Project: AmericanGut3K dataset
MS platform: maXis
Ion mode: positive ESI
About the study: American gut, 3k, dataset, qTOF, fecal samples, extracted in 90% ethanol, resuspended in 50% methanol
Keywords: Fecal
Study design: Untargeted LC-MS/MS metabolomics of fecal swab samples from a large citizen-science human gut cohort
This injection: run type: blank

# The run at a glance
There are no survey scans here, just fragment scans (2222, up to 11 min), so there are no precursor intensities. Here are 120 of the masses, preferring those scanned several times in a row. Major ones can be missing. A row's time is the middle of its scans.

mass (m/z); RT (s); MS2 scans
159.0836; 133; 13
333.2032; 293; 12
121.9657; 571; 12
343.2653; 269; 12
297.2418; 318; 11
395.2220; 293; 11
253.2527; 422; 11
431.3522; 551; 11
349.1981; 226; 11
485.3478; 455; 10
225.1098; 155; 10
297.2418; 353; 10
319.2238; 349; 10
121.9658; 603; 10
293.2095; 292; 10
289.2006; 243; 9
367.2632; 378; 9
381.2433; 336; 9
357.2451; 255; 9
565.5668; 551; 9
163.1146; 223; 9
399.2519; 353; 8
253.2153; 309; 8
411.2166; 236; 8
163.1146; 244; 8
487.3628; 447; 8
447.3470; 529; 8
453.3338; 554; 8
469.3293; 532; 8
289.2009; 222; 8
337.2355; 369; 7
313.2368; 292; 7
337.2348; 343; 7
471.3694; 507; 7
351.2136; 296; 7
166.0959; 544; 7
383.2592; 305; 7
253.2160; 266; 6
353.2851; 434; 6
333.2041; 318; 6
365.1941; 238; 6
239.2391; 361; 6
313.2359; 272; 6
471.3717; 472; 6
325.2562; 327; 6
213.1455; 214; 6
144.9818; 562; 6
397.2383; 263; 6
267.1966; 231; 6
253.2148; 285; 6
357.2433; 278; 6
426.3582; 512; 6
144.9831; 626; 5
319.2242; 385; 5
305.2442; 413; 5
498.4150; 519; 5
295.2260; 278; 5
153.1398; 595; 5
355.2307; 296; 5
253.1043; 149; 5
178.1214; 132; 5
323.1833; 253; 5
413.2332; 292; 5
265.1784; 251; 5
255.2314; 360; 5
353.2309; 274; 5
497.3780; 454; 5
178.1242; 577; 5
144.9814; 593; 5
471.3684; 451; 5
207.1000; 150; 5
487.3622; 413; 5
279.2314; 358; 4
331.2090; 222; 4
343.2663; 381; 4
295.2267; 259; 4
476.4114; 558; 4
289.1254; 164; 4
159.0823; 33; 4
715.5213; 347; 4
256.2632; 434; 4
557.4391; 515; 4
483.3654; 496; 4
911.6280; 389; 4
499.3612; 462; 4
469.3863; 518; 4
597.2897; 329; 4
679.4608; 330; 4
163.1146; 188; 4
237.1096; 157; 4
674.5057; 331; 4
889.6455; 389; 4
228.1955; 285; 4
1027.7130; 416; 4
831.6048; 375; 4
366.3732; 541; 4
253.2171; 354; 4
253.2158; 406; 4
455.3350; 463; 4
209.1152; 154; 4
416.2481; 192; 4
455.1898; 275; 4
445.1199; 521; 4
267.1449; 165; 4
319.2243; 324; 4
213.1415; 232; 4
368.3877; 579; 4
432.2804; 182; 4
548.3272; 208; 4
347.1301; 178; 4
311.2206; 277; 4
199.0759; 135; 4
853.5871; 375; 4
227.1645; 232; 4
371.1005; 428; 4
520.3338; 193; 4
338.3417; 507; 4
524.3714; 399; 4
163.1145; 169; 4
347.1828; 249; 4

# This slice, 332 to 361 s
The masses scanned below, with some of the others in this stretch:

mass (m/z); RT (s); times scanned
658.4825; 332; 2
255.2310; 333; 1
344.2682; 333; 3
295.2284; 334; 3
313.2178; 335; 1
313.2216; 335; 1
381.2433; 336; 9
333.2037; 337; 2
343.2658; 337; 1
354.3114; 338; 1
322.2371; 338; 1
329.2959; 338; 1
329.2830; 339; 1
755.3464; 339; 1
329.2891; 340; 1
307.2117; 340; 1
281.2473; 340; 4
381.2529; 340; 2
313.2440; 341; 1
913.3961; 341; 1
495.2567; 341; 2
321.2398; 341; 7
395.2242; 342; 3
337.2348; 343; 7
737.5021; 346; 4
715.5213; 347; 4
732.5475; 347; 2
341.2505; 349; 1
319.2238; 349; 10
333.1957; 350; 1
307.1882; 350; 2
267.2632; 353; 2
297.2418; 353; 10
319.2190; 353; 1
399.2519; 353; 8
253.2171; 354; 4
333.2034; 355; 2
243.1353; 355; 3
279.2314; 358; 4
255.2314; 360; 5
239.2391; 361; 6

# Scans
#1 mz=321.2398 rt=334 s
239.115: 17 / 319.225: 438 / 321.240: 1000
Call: Ion formula C18H34NaO3+; adduct and structure open. This ion alone may not settle the call.

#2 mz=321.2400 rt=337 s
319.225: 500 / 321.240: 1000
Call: Best ion formula, uncertain: C20H33O3+. This scan alone may not settle the call.

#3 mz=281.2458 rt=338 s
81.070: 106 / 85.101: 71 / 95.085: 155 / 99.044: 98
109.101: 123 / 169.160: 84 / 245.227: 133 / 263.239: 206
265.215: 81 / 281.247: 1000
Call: Best ion formula, uncertain: C18H33O2+. Estimated probability 0.80.

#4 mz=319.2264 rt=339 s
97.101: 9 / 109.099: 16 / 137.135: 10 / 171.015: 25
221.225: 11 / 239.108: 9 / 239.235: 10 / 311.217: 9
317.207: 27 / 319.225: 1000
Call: Assigned product ions: 221.225 C16H29+, 97.101 C7H13+. Likely formula C20H30O3 ([M+H]+, ion C20H31O3+).

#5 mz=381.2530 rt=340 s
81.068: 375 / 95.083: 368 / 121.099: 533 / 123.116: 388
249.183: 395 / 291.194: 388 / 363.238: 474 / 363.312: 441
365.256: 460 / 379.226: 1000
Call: Fragments with one fitting formula: 123.116 C9H15+.

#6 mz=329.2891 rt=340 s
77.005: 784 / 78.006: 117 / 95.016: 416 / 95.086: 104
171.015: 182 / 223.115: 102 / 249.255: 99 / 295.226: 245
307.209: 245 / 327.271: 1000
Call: Fragments with one fitting formula: 95.086 C7H11+.

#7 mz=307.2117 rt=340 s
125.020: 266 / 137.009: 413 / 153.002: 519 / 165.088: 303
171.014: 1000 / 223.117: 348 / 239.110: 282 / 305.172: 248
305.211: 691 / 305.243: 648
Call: Unassigned.

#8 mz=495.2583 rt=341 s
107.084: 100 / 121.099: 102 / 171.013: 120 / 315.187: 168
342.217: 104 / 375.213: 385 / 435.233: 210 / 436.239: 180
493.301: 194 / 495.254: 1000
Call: Best ion formula, uncertain: C24H40NaO9+. This scan alone may not settle the call.

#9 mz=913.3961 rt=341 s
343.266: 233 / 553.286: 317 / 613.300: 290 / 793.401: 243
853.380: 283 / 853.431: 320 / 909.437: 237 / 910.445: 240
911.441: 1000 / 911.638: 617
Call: No annotation.

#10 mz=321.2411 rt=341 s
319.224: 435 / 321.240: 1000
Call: Ion formula C20H33O3+; adduct and structure open. This scan alone may not settle the call.

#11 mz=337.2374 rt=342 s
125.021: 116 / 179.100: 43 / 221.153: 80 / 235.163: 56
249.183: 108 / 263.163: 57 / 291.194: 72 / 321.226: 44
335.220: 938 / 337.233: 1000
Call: Ranked ion formulas (unconfirmed): C20H33O4+ 0.96. Top candidate: [M+H]+ of C20H32O4.

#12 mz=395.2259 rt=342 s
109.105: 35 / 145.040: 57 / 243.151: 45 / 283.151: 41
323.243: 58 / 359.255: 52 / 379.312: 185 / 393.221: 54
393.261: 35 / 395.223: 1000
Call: Not annotated.

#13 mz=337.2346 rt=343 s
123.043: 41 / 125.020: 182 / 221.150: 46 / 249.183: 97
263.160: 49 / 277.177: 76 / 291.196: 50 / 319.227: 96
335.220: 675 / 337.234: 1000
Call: Best ion formula, uncertain: C18H34NaO4+. This scan alone may not settle the call.

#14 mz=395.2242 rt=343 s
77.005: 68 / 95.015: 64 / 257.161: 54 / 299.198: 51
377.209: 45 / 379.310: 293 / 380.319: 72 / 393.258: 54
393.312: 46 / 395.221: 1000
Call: Not annotated.

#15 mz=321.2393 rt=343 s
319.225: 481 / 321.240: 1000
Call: Ion formula C18H34NaO3+; adduct and structure open. This ion alone may not settle the call.

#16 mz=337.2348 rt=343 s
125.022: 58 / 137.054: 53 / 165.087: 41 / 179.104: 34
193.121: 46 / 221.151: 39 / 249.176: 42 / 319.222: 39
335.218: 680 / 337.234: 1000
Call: Best ion formula, uncertain: C20H33O4+. This scan alone may not settle the call.

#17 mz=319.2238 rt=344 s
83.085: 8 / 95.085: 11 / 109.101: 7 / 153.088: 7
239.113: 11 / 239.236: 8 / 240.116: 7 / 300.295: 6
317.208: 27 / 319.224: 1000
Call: Ion formula C18H32NaO3+; adduct and structure open. This ion alone may not settle the call.

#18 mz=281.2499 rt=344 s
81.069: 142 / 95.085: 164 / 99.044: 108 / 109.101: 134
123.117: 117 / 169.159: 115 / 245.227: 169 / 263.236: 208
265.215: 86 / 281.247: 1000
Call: Fragments with one fitting formula: 169.159 C11H21O+, 81.069 C6H9+.

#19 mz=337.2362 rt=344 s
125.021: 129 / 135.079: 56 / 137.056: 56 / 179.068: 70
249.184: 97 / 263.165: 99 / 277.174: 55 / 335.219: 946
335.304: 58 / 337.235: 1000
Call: Assigned ions: 263.165 C16H23O3+, 249.184 C16H25O2+. Best ion formula, uncertain: C20H33O4+.

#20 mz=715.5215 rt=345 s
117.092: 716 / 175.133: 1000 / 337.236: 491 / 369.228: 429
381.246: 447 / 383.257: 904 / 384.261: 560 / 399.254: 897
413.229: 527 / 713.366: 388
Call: Peaks explained: 383.257 C25H35O3+, 175.133 C9H19O3+. Best ion formula, uncertain: C36H75O13+.

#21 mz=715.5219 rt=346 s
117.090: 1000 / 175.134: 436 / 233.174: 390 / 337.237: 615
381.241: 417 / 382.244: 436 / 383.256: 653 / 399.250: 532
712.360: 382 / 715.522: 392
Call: Fragment formulas: 383.256 C25H35O3+, 381.241 C25H33O3+, 337.237 C20H33O4+, 233.174 C12H25O4+, 117.090 C6H13O2+. [M+H]+ of C36H74O13; a weak lead is PPG (12), CC(O)COC(C)COC(C)COC(C)COC(C)COC(C)COC(C)COC(C)COC(C)COC(C)COC(C)COC(C)CO or something close to it. Estimated probability 0.58. Likely class: Organooxygen compounds.
Candidates for C36H74O13 [M+H]+, with the chance of each:
PPG (12), CC(O)COC(C)COC(C)COC(C)COC(C)COC(C)COC(C)COC(C)COC(C)COC(C)COC(C)COC(C)CO: 43%
OCCCOCCCOCCCOCCCOCCCOCCCOCCCOCCCOCCCOCCCOCCCOCCCO: 7%
COCCOCCCOCCCOCCCOCCCOCCCOCCCOCCCOCCCOCCCOCCCOCCCO: 4%
something else: 46%

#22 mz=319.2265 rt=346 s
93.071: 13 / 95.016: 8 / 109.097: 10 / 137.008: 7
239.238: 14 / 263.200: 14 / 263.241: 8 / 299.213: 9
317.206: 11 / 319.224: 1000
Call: Best ion formula, uncertain: C20H31O3+.

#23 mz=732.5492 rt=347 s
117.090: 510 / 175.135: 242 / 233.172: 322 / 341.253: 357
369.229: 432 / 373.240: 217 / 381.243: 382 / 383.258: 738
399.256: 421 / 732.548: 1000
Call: Comes out with scan 21, and the two masses fit one molecule, C36H74O13, as [M+H]+ there and [M+NH4]+ here. So this ion is probably C36H78NO13+.

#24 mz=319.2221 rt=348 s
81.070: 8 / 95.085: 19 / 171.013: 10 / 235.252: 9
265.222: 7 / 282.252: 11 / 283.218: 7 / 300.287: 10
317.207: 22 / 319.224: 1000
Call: Best ion formula, uncertain: C18H32NaO3+. This scan alone may not settle the call.

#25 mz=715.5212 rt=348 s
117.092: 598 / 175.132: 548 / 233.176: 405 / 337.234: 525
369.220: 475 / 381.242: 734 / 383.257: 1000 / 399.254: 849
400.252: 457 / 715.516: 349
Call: Best ion formula, uncertain: C36H75O13+. This scan alone may not settle the call.

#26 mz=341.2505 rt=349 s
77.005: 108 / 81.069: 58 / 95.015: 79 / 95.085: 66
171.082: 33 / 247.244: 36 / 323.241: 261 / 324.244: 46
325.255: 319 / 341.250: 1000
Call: Peaks explained: 323.241 C20H35OS+, 95.085 C7H11+, 95.015 C2H7O2S+, 81.069 C6H9+, 77.005 C2H5OS+. Likely formula C20H36O2S ([M+H]+, ion C20H37O2S+). Estimated probability 0.77.
Candidates for C20H36O2S [M+H]+, with the chance of each:
CCC=CCC=CCC=CCCCCCCCCS(=O)CCO (in silico): 14%
something else: 86%

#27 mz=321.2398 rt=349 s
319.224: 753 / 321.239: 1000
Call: Best ion formula, uncertain: C18H34NaO3+. This ion alone may not settle the call.

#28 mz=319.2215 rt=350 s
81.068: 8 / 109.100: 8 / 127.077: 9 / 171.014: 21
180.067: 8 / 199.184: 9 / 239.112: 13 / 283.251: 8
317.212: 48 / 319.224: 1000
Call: No confident match or formula.

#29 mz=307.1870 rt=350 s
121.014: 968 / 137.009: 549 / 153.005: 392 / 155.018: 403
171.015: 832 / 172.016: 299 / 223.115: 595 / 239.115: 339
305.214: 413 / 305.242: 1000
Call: No annotation.

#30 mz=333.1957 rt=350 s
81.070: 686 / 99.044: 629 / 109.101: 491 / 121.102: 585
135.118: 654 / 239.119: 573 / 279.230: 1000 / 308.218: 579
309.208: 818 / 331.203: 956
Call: Fragments with one fitting formula: 135.118 C10H15+, 109.101 C8H13+, 81.070 C6H9+.

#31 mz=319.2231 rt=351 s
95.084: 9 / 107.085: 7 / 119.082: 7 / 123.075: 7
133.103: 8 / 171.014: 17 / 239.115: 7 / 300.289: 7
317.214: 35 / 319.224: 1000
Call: Best ion formula, uncertain: C18H32NaO3+. This scan alone may not settle the call.

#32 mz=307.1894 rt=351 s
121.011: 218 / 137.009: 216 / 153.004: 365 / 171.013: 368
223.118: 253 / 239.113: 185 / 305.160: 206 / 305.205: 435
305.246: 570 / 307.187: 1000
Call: Unassigned.

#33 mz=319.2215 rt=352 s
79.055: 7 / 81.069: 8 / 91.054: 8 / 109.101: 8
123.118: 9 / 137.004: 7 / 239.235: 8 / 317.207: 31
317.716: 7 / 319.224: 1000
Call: Fragments with one fitting formula: 109.101 C8H13+, 91.054 C7H7+, 81.069 C6H9+, 79.055 C6H7+. Possible markers: 91.054 (benzyl or tropylium).

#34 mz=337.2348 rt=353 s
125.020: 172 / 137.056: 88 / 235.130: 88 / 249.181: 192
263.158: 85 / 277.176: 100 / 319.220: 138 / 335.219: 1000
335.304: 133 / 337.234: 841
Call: Best ion formula, uncertain: C20H33O4+. This scan alone may not settle the call.

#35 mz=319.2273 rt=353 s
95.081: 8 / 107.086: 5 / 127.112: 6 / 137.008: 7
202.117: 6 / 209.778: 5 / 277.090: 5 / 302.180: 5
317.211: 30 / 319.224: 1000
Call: Best ion formula, uncertain: C20H31O3+.

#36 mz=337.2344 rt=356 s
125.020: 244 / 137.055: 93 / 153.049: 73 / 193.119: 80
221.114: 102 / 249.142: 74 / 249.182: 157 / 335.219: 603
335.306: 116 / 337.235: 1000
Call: Ranked ion formulas (unconfirmed): C18H34NaO4+ 0.10.

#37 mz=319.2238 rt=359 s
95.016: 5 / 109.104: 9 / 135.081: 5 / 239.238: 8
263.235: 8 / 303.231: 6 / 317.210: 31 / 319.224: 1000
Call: Best ion formula, uncertain: C18H32NaO3+.

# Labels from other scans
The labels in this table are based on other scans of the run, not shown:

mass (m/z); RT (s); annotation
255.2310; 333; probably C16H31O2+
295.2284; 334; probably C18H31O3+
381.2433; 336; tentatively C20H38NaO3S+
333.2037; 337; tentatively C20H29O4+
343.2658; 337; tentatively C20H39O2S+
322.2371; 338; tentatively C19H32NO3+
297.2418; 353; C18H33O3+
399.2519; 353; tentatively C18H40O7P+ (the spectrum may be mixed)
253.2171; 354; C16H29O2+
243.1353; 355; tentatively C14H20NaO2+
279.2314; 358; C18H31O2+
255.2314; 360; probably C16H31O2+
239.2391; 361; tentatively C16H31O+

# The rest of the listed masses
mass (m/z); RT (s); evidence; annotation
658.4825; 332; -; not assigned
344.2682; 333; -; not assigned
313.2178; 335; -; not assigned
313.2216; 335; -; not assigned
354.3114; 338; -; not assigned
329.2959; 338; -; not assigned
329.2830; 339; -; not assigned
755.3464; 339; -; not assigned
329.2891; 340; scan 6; not assigned
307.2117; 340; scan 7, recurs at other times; not assigned (perhaps background, or a peak's tail)
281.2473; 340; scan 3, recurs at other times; tentatively C18H33O2+ (perhaps background, or a peak's tail)
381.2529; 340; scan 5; not assigned
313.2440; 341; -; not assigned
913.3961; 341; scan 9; not assigned
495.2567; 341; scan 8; tentatively C24H40NaO9+
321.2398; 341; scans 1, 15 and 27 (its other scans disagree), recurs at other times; probably C18H34NaO3+ (perhaps background, or a peak's tail)
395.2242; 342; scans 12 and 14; not assigned
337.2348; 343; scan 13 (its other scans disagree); tentatively C18H34NaO4+
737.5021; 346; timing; probably [M+Na]+ of the molecule that gives 715.5213 (tentatively PPG (12) or an isomer), usually a lab contaminant
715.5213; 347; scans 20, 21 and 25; tentatively PPG (12) or an isomer, C36H74O13 [M+H]+, usually a lab contaminant
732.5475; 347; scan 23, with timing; probably [M+NH4]+ of the molecule that gives 715.5213 (tentatively PPG (12) or an isomer), usually a lab contaminant
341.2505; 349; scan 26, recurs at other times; probably C20H36O2S [M+H]+ (perhaps background, or a peak's tail)
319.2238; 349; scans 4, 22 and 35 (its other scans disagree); probably C20H30O3 [M+H]+
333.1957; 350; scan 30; not assigned
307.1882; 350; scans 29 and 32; not assigned
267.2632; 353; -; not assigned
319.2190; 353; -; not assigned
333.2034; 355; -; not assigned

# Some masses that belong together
- At 347 s, 3 masses probably come from one molecule, tentatively PPG (12) or an isomer (C36H74O13), usually a lab contaminant: 715.5213 [M+H]+, 737.5021 [M+Na]+ and 732.5475 [M+NH4]+.